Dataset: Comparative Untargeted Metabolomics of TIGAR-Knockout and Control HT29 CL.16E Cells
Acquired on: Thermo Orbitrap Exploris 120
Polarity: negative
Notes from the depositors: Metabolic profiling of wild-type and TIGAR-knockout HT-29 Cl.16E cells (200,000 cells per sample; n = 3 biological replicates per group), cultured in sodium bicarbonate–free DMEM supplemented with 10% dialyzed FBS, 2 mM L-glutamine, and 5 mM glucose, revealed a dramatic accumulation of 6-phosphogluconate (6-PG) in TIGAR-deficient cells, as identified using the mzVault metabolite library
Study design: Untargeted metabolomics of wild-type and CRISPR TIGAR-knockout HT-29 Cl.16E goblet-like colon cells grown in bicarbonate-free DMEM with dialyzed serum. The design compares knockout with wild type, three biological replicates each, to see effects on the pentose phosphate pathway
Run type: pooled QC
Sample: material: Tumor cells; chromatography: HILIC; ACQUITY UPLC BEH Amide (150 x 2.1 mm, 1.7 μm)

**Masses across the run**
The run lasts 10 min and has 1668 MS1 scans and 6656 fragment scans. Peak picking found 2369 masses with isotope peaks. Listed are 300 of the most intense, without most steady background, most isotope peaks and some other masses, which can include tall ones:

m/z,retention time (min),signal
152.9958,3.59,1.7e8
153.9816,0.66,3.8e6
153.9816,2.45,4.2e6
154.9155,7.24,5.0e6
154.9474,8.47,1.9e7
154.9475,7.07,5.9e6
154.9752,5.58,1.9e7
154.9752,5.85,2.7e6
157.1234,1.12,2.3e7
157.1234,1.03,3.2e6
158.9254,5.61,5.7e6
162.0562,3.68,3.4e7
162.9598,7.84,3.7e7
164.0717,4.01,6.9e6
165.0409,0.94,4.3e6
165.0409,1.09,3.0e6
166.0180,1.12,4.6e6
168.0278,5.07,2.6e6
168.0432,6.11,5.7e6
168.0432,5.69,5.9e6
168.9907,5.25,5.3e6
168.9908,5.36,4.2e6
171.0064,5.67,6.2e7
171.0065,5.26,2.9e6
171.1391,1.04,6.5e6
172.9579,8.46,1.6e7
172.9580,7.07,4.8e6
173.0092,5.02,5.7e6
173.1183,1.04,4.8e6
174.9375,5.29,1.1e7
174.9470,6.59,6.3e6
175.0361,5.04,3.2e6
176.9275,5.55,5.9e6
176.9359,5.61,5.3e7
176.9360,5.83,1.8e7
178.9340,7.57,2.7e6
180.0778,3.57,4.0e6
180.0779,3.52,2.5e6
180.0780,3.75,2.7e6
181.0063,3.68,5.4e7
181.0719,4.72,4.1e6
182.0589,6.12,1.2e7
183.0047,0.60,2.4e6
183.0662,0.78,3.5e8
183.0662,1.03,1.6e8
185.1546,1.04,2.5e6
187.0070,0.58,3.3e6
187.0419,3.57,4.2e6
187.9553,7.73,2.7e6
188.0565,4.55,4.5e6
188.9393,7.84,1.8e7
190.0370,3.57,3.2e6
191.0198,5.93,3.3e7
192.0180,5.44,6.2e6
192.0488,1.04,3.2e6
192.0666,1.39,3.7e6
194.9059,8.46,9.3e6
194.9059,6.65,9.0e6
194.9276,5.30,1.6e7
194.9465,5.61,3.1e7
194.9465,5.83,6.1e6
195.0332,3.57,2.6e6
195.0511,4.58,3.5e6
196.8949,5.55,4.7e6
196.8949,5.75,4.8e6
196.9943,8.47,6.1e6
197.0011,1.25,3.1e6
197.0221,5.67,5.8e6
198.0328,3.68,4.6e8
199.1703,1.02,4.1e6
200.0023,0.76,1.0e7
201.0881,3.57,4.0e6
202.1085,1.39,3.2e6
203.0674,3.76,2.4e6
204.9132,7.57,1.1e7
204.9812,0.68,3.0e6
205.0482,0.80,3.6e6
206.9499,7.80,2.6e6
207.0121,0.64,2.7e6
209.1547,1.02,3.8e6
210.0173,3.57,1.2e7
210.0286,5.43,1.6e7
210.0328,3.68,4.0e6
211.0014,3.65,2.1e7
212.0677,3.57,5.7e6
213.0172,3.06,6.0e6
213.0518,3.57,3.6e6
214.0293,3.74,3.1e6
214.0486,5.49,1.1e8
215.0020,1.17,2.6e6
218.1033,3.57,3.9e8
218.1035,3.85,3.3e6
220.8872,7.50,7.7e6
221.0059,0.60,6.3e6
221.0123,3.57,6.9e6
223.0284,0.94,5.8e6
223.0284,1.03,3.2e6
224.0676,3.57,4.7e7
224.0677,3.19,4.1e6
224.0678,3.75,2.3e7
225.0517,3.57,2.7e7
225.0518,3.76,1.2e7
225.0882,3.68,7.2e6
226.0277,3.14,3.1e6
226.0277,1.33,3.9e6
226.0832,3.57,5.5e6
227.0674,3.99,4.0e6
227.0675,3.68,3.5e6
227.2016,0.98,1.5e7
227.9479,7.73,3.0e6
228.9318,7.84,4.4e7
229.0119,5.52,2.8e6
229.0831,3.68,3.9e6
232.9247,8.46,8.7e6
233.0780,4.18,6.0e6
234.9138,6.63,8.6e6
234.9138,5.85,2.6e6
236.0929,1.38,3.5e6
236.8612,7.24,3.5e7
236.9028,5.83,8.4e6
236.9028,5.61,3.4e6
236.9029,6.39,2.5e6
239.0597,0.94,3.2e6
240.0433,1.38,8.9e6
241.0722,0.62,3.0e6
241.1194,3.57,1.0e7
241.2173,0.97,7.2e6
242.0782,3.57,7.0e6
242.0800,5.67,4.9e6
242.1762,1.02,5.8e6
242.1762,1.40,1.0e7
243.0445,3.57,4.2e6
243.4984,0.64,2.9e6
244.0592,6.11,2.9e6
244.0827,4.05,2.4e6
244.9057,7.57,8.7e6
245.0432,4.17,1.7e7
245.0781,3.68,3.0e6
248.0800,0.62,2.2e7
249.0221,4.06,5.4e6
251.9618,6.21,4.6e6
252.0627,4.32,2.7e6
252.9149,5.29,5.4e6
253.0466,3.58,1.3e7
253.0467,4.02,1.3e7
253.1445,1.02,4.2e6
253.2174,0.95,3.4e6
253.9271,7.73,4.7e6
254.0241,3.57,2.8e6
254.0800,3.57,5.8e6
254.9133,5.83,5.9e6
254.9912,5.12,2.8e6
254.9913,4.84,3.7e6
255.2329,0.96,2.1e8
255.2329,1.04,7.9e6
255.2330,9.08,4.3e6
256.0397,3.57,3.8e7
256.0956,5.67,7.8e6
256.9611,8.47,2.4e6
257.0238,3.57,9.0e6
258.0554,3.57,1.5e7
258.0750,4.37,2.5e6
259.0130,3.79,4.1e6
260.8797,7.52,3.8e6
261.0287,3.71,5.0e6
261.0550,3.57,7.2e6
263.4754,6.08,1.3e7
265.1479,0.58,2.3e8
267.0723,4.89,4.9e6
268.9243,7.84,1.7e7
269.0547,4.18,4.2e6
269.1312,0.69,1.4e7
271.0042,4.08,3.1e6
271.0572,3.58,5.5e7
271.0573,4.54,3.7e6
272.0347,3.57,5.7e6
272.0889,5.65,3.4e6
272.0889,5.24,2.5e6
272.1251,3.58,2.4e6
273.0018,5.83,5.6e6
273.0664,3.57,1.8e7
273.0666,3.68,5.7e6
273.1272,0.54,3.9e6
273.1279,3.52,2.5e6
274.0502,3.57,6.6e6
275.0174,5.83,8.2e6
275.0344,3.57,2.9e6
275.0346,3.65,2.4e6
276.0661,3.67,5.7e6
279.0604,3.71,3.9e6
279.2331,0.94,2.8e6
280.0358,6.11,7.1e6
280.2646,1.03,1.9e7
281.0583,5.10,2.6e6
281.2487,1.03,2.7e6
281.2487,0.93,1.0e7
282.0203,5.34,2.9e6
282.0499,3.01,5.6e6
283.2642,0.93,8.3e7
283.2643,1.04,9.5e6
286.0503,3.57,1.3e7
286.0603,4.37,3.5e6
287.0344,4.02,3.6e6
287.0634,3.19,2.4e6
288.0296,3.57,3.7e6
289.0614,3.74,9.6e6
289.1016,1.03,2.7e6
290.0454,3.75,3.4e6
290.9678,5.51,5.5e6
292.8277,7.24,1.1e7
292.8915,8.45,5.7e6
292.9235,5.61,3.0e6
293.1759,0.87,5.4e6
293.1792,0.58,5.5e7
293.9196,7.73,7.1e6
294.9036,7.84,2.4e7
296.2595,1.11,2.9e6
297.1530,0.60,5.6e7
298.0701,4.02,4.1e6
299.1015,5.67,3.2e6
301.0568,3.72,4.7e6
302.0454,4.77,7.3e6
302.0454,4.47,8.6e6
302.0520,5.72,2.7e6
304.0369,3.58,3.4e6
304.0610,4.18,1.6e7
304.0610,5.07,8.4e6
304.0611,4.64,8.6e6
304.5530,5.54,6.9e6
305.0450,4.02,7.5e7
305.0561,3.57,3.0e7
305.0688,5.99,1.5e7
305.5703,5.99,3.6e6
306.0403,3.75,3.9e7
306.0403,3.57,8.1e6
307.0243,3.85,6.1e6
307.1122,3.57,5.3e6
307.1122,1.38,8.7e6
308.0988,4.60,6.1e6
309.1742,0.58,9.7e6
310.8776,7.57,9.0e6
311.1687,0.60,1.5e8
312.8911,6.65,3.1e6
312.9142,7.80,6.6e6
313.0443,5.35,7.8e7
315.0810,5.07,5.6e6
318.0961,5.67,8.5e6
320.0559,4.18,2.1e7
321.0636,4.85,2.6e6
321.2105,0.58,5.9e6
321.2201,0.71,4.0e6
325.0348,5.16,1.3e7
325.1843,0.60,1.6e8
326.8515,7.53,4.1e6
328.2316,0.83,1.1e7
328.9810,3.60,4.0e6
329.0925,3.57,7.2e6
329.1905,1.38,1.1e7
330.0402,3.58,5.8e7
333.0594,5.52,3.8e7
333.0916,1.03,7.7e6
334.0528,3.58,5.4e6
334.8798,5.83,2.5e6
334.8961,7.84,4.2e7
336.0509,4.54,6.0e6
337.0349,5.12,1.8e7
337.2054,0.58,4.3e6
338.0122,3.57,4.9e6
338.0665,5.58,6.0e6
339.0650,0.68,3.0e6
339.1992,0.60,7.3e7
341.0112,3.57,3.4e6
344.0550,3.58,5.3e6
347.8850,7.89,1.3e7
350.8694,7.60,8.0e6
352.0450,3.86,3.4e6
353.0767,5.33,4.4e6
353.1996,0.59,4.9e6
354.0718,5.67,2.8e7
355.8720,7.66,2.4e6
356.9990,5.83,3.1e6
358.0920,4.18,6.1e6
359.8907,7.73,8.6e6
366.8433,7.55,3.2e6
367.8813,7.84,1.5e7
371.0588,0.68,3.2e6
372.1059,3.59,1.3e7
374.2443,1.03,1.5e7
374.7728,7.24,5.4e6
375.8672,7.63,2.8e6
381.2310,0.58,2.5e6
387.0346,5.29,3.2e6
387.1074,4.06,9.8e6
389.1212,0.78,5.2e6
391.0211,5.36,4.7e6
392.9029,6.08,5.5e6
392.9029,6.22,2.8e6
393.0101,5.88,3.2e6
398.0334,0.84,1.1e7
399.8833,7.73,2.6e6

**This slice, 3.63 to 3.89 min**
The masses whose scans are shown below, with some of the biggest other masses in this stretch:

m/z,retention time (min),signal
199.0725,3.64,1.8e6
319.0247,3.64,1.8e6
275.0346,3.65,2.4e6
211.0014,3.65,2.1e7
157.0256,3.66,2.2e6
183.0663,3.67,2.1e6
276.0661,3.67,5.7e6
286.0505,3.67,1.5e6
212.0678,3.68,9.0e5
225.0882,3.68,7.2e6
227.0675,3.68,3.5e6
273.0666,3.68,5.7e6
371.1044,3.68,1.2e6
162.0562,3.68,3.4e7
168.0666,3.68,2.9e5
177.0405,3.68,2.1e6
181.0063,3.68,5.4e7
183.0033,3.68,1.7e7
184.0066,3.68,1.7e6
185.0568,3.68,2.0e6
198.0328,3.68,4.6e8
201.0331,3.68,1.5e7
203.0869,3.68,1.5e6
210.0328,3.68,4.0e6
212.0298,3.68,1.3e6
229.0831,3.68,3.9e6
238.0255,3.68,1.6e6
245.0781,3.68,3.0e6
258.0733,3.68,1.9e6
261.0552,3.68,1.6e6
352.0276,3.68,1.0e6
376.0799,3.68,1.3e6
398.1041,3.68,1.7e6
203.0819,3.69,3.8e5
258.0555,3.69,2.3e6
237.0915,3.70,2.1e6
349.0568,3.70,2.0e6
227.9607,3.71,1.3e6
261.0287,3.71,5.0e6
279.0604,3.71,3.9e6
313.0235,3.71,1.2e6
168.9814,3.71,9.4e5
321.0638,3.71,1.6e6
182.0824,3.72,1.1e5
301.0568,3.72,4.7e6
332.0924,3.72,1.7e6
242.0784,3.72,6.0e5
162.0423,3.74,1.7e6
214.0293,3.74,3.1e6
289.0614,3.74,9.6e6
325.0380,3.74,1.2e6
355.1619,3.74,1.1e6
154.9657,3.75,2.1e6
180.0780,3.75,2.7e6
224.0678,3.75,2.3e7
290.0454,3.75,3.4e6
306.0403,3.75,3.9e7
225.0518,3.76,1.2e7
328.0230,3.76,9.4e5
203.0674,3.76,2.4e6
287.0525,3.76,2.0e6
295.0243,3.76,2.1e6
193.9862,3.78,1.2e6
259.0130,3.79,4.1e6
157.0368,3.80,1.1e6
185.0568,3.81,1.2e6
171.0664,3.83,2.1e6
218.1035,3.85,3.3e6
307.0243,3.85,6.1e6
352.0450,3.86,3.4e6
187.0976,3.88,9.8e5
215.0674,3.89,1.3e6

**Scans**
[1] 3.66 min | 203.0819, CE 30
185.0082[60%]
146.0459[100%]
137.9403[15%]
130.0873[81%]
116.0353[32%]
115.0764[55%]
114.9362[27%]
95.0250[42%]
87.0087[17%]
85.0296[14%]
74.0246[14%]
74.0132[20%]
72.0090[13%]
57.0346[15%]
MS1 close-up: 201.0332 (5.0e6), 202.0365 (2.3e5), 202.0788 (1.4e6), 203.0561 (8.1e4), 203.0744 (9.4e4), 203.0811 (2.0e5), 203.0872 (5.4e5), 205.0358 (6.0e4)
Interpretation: Low-mass fragments fit 146.0459 C5H8NO4-, 130.0873 C6H12NO2-, 95.0250 C4H3N2O-, 85.0296 C4H5O2-, 74.0246 C2H4NO2-, 72.0090 C2H2NO2-, 57.0346 C3H5O-. The spectrum may be mixed.

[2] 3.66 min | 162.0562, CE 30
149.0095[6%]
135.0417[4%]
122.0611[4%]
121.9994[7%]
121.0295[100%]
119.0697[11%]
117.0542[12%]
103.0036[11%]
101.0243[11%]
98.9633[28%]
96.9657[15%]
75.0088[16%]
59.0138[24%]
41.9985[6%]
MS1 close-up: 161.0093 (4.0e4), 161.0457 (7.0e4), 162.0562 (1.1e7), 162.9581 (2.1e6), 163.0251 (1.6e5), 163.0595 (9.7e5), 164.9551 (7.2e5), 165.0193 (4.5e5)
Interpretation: Tentative composition C9H8NO2-.
Assigned peaks: 41.9985 CNO- | 59.0138 C2H3O2- | 121.0295 C7H5O2-

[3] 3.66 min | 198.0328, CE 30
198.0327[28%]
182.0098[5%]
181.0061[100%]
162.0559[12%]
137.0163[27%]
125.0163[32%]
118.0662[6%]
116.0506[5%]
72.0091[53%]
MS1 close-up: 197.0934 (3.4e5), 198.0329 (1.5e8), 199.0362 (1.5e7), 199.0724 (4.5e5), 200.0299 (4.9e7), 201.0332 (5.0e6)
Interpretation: Composition C9H9ClNO2-; not identified further. Likely class: Carboxylic acids and derivatives.
Assigned peaks: 72.0091 C2H2NO2- | 116.0506 C8H6N- | 118.0662 C8H8N- | 125.0163 C7H6Cl- | 137.0163 C8H6Cl- | 162.0559 C9H8NO2- | 181.0061 C9H6ClO2- | 198.0327 C9H9ClNO2- (precursor)

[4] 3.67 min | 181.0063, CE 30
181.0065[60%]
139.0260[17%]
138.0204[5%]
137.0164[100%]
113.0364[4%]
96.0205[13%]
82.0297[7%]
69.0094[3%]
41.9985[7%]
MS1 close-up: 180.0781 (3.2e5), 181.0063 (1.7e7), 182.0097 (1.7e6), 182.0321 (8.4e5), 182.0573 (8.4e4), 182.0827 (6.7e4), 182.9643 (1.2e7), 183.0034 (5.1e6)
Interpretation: Elutes with scan 3, whose fragments include this mass, so it may be a piece formed before the scan. Going by this scan only: Ion C9H6ClO2-, likely [M-H]- of C9H7ClO2; structure open. A better scan would help confirm this.
Assigned peaks: 137.0164 C8H6Cl- | 181.0065 C9H6ClO2- (precursor)
Structure candidates for C9H7ClO2 [M-H]-, most likely first: 0.29 4-chlorocinnamic acid, O=C(O)C=Cc1ccc(Cl)cc1 | 0.04 3-(2-chlorophenyl)prop-2-enoic acid, O=C(O)C=Cc1ccccc1Cl | 0.67 not listed

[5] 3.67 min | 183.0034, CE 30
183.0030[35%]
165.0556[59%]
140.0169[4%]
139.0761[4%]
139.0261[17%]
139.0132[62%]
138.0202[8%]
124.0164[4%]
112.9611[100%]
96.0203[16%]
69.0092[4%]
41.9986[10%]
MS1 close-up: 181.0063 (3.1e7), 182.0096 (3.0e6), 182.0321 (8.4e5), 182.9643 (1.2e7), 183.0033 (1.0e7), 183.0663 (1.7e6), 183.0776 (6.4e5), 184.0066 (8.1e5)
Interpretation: Composition C9H6ClO2-; not identified further. What was isolated is the M+2 isotope of that ion. The spectrum may be mixed.

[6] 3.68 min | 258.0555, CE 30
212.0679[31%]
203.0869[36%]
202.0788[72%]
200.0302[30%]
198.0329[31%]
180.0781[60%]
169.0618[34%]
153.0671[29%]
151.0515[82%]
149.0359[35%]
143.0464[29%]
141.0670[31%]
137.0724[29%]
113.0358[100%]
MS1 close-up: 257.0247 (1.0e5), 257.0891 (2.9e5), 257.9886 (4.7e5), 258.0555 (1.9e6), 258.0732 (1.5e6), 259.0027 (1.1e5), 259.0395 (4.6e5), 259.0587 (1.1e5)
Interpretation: Composition C9H12N3O4S-; not identified further. Likely class: Carboxylic acids and derivatives.
Assigned peaks: 113.0358 C4H5N2O2- | 137.0724 C7H9N2O- | 141.0670 C6H9N2O2- | 143.0464 C5H7N2O3- | 149.0359 C7H5N2O2- | 151.0515 C7H7N2O2- | 153.0671 C7H9N2O2- | 169.0618 C7H9N2O3- | 180.0781 C8H10N3O2- | 212.0679 C8H10N3O4-

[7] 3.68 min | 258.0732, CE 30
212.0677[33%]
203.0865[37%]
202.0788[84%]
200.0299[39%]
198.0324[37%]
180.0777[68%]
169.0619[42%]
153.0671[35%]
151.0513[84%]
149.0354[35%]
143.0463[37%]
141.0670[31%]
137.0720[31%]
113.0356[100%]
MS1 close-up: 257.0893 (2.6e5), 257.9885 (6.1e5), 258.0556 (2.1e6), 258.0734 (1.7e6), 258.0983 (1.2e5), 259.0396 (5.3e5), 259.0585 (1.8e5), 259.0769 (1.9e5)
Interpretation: Tentative composition C9H12N3O6-. The spectrum may be mixed.
Assigned peaks: 113.0356 C4H5N2O2- | 137.0720 C7H9N2O- | 141.0670 C6H9N2O2- | 143.0463 C5H7N2O3- | 149.0354 C7H5N2O2- | 151.0513 C7H7N2O2- | 153.0671 C7H9N2O2- | 169.0619 C7H9N2O3- | 180.0777 C8H10N3O2- | 212.0677 C8H10N3O4-

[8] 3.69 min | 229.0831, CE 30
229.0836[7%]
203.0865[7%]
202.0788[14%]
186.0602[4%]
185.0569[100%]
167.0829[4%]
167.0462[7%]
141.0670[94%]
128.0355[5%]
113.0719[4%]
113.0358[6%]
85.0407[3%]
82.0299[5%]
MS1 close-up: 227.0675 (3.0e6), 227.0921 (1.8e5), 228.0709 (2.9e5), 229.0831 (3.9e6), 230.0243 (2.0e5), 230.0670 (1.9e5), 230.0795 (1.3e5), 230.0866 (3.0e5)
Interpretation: [M-H]- of C9H14N2O5; probably CC(O)C(NC(=O)C1CCC(=O)N1)C(=O)O or a near isomer. Likely class: Carboxylic acids and derivatives.
Assigned peaks: 82.0299 C4H4NO- | 113.0358 C4H5N2O2- | 128.0355 C5H6NO3- | 141.0670 C6H9N2O2- | 167.0462 C7H7N2O3- | 167.0829 C8H11N2O2- | 185.0569 C7H9N2O4- | 229.0836 C9H13N2O5- (precursor)

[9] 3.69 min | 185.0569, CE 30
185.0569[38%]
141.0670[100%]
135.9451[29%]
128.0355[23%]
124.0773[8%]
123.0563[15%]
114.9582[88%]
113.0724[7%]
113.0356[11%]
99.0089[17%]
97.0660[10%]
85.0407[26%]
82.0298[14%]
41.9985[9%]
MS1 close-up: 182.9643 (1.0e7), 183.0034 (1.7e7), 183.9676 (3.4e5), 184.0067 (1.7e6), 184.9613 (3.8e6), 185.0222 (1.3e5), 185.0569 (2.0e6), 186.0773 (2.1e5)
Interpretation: Elutes with scan 8, which has this ion among its fragments, so it may be a piece formed before the scan. From this scan alone: Ion C7H9N2O4-, likely [M-H]- of C7H10N2O4; structure open.
Assigned peaks: 41.9985 CNO- | 82.0298 C4H4NO- | 85.0407 C3H5N2O- | 97.0660 C6H9O- | 99.0089 C4H3O3- | 113.0356 C4H5N2O2- | 113.0724 C5H9N2O- | 123.0563 C6H7N2O- | 128.0355 C5H6NO3- | 141.0670 C6H9N2O2- | 185.0569 C7H9N2O4- (precursor)

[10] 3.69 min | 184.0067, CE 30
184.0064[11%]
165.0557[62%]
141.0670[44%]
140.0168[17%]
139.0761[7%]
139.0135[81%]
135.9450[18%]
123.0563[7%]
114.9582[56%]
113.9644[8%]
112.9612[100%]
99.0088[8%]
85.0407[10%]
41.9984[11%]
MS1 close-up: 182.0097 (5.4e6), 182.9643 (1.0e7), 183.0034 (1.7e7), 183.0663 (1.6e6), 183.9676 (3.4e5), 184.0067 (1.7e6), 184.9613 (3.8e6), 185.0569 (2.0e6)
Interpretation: Low-mass fragments fit 99.0088 C4H3O3-.

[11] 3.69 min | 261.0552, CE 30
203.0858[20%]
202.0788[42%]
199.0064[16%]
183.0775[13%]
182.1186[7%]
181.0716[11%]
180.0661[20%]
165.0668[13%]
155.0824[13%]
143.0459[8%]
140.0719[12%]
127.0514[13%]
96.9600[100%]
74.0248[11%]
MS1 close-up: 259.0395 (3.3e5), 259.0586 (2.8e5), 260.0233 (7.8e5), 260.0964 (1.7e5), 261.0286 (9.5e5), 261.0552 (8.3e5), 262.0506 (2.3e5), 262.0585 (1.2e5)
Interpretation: Low-mass fragments fit 155.0824 C7H11N2O2-, 143.0459 C5H7N2O3-, 140.0719 C7H10NO2-, 127.0514 C5H7N2O2-, 74.0248 C2H4NO2-. The spectrum may be mixed.

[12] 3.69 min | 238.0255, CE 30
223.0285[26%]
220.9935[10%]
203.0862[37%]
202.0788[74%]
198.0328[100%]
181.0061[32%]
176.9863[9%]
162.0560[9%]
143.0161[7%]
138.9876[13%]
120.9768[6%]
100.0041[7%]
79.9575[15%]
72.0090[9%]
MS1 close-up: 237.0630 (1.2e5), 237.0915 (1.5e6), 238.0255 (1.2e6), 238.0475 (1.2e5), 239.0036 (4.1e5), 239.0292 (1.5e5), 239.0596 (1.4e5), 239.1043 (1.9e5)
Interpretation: Low-mass fragments fit 100.0041 C3H2NO3-, 72.0090 C2H2NO2-.

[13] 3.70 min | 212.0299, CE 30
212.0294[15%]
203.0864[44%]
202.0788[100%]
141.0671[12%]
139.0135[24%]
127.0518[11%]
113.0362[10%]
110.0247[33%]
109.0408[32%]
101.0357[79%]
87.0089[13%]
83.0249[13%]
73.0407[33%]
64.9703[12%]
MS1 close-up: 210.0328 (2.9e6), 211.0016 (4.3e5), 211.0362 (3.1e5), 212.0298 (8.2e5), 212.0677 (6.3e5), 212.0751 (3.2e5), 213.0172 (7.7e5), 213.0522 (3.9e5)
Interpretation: Low-mass fragments fit 110.0247 C5H4NO2-, 109.0408 C5H5N2O-, 101.0357 C3H5N2O2-, 87.0089 C3H3O3-, 83.0249 C3H3N2O-, 73.0407 C2H5N2O-. The spectrum may be mixed.

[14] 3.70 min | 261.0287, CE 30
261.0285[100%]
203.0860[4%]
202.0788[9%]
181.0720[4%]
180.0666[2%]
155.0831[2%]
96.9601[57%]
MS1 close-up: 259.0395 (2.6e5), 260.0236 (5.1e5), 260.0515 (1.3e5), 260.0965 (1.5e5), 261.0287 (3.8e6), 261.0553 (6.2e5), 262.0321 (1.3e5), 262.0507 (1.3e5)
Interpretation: Tentative composition C6H13O9S-.
Assigned peaks: 96.9601 HO4S- | 181.0720 C6H13O6- | 261.0285 C6H13O9S- (precursor)

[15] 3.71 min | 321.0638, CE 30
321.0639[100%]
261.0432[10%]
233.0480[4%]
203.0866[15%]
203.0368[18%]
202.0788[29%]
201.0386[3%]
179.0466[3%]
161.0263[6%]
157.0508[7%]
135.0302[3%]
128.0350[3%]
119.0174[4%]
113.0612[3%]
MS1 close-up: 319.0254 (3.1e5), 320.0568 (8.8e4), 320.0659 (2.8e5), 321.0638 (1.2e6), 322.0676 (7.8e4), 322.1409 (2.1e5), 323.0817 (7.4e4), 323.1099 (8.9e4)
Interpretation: Losses from the precursor: C2H4O2 to 261.0432. Low-mass fragments fit 157.0508 C7H9O4-, 128.0350 C5H6NO3-, 113.0612 C6H9O2-.

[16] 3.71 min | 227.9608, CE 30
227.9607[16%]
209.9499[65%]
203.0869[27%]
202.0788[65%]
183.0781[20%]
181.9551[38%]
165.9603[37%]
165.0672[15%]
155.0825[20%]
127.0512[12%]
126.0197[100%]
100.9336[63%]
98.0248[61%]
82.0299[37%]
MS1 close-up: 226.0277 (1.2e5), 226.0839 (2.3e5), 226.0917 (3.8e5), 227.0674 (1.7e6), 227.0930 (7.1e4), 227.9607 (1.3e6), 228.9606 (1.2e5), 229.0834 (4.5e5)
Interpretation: Losses from the precursor: H2O to 209.9499, CH2O2 to 181.9551.

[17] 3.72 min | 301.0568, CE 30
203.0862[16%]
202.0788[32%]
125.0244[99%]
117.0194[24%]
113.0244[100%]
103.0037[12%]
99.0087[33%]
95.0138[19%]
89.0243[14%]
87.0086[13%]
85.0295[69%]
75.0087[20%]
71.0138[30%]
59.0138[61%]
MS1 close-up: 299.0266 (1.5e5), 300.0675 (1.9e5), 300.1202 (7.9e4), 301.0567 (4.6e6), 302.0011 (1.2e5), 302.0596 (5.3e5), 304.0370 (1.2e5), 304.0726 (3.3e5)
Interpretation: Ion C12H13O9-, likely [M-H]- of C12H14O9; structure open.
Assigned peaks: 59.0138 C2H3O2- | 71.0138 C3H3O2- | 75.0087 C2H3O3- | 85.0295 C4H5O2- | 87.0086 C3H3O3- | 89.0243 C3H5O3- | 95.0138 C5H3O2- | 99.0087 C4H3O3- | 103.0037 C3H3O4- | 113.0244 C5H5O3- | 117.0194 C4H5O4- | 125.0244 C6H5O3-
Structure candidates for C12H14O9 [M-H]-, most likely first: 0.11 O=C(O)C1OC(Oc2ccc(O)cc2O)C(O)C(O)C1O | 0.08 O=C(O)C1OC(Oc2cc(O)cc(O)c2)C(O)C(O)C1O | 0.03 Cc1occc(=O)c1OC1OC(C(=O)O)C(O)C(O)C1O (in silico) | 0.78 not listed

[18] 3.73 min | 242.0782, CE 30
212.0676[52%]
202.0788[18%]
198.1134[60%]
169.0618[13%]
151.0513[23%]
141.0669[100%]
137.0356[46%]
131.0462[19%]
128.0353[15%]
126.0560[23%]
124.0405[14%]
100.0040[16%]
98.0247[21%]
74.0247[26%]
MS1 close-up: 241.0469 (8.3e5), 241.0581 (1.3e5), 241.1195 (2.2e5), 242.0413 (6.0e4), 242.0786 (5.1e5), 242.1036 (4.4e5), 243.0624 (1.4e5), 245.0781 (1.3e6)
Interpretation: Composition C9H12N3O5-; not identified further. This ion alone may not settle the call.
Assigned peaks: 74.0247 C2H4NO2- | 98.0247 C4H4NO2- | 100.0040 C3H2NO3- | 124.0405 C6H6NO2- | 126.0560 C6H8NO2- | 128.0353 C5H6NO3- | 131.0462 C4H7N2O3- | 137.0356 C6H5N2O2- | 141.0669 C6H9N2O2- | 151.0513 C7H7N2O2- | 169.0618 C7H9N2O3- | 212.0676 C8H10N3O4-

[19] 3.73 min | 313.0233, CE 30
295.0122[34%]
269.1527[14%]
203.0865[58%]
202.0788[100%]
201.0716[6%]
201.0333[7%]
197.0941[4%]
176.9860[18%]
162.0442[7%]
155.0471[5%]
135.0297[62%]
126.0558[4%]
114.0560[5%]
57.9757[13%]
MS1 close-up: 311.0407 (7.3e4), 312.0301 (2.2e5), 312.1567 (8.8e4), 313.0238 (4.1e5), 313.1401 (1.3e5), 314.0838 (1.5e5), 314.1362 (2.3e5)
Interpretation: Losses from the precursor: H2O to 295.0122.

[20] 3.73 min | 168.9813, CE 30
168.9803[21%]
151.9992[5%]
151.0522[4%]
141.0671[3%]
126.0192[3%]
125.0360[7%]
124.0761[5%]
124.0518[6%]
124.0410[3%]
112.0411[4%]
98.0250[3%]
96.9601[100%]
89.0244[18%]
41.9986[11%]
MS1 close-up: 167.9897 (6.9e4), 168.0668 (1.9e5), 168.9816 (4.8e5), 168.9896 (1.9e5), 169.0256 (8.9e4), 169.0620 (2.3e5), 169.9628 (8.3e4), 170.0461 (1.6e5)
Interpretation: Ion C3H5O6S-, likely [M-H]- of C3H6O6S; structure open. The spectrum may be mixed.
Assigned peaks: 89.0244 C3H5O3- | 96.9601 HO4S- | 168.9803 C3H5O6S- (precursor)

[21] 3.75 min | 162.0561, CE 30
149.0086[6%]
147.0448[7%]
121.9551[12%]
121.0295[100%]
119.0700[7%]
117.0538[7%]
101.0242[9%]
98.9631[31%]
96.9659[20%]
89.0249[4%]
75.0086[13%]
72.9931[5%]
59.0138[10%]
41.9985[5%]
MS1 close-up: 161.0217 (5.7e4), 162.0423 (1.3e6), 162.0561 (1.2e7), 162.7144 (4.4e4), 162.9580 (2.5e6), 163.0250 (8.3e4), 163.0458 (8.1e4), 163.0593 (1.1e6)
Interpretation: Comes out with scan 3, whose fragments include this mass, so it may be a piece formed before the scan. Going by this scan only: Tentative composition C9H8NO2-.
Assigned peaks: 41.9985 CNO- | 59.0138 C2H3O2- | 121.0295 C7H5O2-

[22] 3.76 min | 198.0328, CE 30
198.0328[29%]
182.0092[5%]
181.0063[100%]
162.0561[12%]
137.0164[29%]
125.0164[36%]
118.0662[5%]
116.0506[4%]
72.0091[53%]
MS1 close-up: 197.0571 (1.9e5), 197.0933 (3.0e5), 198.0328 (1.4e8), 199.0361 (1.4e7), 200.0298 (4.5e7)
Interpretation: Composition C9H9ClNO2-; not identified further. Likely class: Carboxylic acids and derivatives.
Assigned peaks: 72.0091 C2H2NO2- | 116.0506 C8H6N- | 118.0662 C8H8N- | 125.0164 C7H6Cl- | 137.0164 C8H6Cl- | 162.0561 C9H8NO2- | 181.0063 C9H6ClO2- | 198.0328 C9H9ClNO2- (precursor)

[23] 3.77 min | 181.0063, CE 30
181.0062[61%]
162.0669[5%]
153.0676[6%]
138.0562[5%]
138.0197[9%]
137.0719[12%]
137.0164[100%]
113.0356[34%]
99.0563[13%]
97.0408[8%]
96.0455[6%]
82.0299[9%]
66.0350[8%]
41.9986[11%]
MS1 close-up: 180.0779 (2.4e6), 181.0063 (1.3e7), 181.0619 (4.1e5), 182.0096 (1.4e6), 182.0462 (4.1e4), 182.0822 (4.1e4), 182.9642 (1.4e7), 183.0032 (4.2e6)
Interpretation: Comes out with scan 3, which has this ion among its fragments, so it may be a piece formed before the scan. Without that clue: Ion C9H6ClO2-, likely [M-H]- of C9H7ClO2; structure open.
Assigned peaks: 137.0164 C8H6Cl- | 181.0062 C9H6ClO2- (precursor)
Structure candidates for C9H7ClO2 [M-H]-, most likely first: 0.36 4-chlorocinnamic acid, O=C(O)C=Cc1ccc(Cl)cc1 | 0.05 3-(2-chlorophenyl)prop-2-enoic acid, O=C(O)C=Cc1ccccc1Cl | 0.59 not listed

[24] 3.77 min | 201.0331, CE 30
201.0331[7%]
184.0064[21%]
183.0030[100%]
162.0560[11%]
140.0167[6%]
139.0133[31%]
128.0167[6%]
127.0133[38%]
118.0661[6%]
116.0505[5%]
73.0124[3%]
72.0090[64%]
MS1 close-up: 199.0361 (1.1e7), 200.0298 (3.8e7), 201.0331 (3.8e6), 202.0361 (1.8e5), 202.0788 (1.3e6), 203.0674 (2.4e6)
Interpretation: Low-mass fragments fit 72.0090 C2H2NO2-.

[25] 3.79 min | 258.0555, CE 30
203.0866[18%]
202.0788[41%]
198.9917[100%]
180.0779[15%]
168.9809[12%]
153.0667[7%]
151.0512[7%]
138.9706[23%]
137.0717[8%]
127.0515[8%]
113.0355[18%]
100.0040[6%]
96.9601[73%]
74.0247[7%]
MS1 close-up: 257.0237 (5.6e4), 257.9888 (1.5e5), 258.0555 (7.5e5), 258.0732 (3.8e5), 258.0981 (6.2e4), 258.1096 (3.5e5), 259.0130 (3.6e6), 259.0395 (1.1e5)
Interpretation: Composition C9H12N3O4S-; not identified further. A better scan would help confirm this. Much of the strong signal is not assigned to this ion. The spectrum may be mixed.

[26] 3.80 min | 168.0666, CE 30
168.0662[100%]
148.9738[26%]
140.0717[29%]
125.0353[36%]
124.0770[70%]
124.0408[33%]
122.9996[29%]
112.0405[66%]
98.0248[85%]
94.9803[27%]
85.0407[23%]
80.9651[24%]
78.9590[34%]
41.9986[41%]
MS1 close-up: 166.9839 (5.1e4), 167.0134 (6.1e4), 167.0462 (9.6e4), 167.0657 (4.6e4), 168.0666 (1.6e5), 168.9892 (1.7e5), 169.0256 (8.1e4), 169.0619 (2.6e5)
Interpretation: Tentative composition C8H10NO3-.
Assigned peaks: 41.9986 CNO- | 98.0248 C4H4NO2- | 112.0405 C5H6NO2- | 124.0408 C6H6NO2- | 124.0770 C7H10NO- | 140.0717 C7H10NO2- | 168.0662 C8H10NO3- (precursor)

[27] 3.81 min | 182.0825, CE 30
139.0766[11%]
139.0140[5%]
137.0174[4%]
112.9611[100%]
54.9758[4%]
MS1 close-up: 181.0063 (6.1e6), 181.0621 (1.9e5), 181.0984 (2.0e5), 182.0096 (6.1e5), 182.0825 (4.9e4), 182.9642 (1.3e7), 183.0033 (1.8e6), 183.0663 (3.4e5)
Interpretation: Tentative composition C9H12NO3-. This ion alone may not settle the call. Much of the strong signal is not assigned to this ion. The spectrum may be mixed.

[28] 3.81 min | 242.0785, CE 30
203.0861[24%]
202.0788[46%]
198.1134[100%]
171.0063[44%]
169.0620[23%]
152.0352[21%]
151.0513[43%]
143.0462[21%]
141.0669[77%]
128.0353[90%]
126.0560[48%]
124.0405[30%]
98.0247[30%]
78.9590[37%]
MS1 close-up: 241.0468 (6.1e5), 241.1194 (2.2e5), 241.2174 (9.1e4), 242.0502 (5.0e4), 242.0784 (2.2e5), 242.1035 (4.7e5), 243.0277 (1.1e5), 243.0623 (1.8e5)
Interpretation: Tentative composition C9H12N3O5-. The spectrum may be mixed.
Assigned peaks: 98.0247 C4H4NO2- | 124.0405 C6H6NO2- | 126.0560 C6H8NO2- | 128.0353 C5H6NO3- | 141.0669 C6H9N2O2- | 143.0462 C5H7N2O3- | 151.0513 C7H7N2O2- | 152.0352 C7H6NO3- | 169.0620 C7H9N2O3-

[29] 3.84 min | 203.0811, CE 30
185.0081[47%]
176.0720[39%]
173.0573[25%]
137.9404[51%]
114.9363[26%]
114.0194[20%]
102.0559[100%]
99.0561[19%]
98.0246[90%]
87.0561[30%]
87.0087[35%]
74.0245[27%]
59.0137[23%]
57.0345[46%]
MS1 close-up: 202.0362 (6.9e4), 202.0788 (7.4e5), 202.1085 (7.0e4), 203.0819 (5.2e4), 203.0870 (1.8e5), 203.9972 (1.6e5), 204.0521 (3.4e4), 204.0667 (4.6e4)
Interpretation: Low-mass fragments fit 102.0559 C4H8NO2-, 99.0561 C4H7N2O-, 98.0246 C4H4NO2-, 87.0561 C3H7N2O-, 74.0245 C2H4NO2-, 59.0137 C2H3O2-, 57.0345 C3H5O-. Possible markers: 74.0245 (glycinate). The spectrum may be mixed.

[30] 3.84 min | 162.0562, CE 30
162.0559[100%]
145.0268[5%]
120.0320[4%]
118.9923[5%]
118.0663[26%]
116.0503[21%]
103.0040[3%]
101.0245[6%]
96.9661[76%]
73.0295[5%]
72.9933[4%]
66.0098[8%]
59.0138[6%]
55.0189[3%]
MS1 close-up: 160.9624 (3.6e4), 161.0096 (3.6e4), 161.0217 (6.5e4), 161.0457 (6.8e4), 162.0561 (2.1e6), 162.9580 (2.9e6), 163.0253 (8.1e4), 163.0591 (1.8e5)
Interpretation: Appears at about the same time as scan 3, which has this ion among its fragments, so it may be a piece broken off in the ion source. From this scan alone: Tentative composition C9H8NO2-.

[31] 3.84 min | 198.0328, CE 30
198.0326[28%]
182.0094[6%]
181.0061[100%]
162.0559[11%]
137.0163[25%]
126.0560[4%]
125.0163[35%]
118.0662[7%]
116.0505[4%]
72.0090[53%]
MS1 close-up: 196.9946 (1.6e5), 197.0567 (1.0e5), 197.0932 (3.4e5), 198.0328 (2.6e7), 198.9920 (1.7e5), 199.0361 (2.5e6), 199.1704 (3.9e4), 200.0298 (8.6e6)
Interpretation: Composition C9H9ClNO2-; not identified further. Likely class: Carboxylic acids and derivatives.
Assigned peaks: 72.0090 C2H2NO2- | 116.0505 C8H6N- | 118.0662 C8H8N- | 125.0163 C7H6Cl- | 137.0163 C8H6Cl- | 162.0559 C9H8NO2- | 181.0061 C9H6ClO2- | 198.0326 C9H9ClNO2- (precursor)

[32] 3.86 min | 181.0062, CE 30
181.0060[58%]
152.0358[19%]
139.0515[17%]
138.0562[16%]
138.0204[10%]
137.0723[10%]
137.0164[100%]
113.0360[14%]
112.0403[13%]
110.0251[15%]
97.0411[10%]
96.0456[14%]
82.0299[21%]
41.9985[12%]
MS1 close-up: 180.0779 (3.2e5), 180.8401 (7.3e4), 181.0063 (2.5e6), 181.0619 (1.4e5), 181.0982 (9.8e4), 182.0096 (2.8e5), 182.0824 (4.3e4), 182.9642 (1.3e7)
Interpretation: Elutes with scan 3, whose fragments include this mass, so it may be a piece formed before the scan. Going by this scan only: Ion C9H6ClO2-, likely [M-H]- of C9H7ClO2; structure open.

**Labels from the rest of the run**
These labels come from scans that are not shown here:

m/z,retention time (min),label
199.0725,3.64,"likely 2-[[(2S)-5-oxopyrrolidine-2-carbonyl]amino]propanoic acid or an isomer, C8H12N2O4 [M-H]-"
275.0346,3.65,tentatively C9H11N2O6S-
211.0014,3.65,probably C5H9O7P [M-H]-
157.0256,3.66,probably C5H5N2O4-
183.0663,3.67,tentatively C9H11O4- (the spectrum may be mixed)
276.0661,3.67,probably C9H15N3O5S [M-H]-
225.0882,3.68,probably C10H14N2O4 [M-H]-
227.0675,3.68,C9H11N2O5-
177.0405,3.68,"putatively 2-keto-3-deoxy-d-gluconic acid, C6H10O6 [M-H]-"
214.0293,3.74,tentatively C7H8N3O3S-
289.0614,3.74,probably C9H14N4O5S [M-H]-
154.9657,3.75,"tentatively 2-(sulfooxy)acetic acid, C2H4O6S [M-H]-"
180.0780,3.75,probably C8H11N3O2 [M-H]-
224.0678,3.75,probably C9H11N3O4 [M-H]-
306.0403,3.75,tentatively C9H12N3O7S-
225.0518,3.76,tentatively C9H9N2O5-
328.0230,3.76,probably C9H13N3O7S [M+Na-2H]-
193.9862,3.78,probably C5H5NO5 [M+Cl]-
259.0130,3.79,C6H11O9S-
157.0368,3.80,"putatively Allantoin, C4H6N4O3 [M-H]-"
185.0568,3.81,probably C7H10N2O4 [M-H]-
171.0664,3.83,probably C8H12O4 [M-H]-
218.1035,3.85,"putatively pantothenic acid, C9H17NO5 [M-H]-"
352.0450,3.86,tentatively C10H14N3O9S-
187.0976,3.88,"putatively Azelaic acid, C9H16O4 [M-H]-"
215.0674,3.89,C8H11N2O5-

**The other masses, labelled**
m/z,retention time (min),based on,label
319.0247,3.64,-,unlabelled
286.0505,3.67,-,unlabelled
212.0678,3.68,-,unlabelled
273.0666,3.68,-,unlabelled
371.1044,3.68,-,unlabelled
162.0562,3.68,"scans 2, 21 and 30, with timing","C9H8NO2-, probably an in-source fragment of the molecule that gives 198.0328 (C9H9ClNO2-)"
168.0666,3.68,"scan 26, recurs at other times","tentatively C8H10NO3- (perhaps background, or a peak's tail)"
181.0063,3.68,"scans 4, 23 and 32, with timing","C9H6ClO2-, probably an in-source fragment of the molecule that gives 198.0328 (C9H9ClNO2-)"
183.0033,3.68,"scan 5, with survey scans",probably an isotope peak of 181.0063
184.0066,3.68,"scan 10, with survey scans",probably an isotope peak of 181.0063
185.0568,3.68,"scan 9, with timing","C7H9N2O4-, probably an in-source fragment of the molecule that gives 229.0831 (likely CC(O)C(NC(=O)C1CCC(=O)N1)C(=O)O or an isomer)"
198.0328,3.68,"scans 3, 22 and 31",C9H9ClNO2-
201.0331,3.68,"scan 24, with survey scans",probably an isotope peak of 198.0328
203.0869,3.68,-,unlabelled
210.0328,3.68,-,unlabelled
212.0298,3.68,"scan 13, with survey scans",probably an isotope peak of 210.0328
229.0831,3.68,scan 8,"likely CC(O)C(NC(=O)C1CCC(=O)N1)C(=O)O or an isomer, C9H14N2O5 [M-H]-"
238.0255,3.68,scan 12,unlabelled
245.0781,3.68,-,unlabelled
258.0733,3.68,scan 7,tentatively C9H12N3O6- (the spectrum may be mixed)
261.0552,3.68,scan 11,unlabelled
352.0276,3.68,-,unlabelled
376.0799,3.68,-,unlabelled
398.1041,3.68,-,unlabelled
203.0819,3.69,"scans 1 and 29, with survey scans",probably an isotope peak of 202.0788
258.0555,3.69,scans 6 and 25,C9H12N3O4S-
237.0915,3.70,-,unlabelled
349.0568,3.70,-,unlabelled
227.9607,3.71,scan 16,unlabelled
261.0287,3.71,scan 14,tentatively C6H13O9S-
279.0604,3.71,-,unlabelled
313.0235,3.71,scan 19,unlabelled
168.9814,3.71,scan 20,probably C3H6O6S [M-H]- (the spectrum may be mixed)
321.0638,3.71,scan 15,unlabelled
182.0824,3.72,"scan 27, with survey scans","probably an isotope peak of 180.0780, and not the ion that its scan alone suggests"
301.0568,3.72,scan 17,probably C12H14O9 [M-H]-
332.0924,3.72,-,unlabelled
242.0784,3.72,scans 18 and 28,probably C9H12N3O5-
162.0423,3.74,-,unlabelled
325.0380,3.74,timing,probably [M+Cl]- of the molecule that gives 289.0614 (C9H14N4O5S)
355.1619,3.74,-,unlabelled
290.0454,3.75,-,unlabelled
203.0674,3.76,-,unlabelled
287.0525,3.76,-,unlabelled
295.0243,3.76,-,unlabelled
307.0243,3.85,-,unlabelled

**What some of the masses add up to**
- At 3.68 min, 2 masses probably come from one molecule, likely CC(O)C(NC(=O)C1CCC(=O)N1)C(=O)O or an isomer (C9H14N2O5): 229.0831 [M-H]- and 185.0568 fragment.
- At 3.74 min, 2 masses probably come from one molecule, C9H14N4O5S: 289.0614 [M-H]- and 325.0380 [M+Cl]-.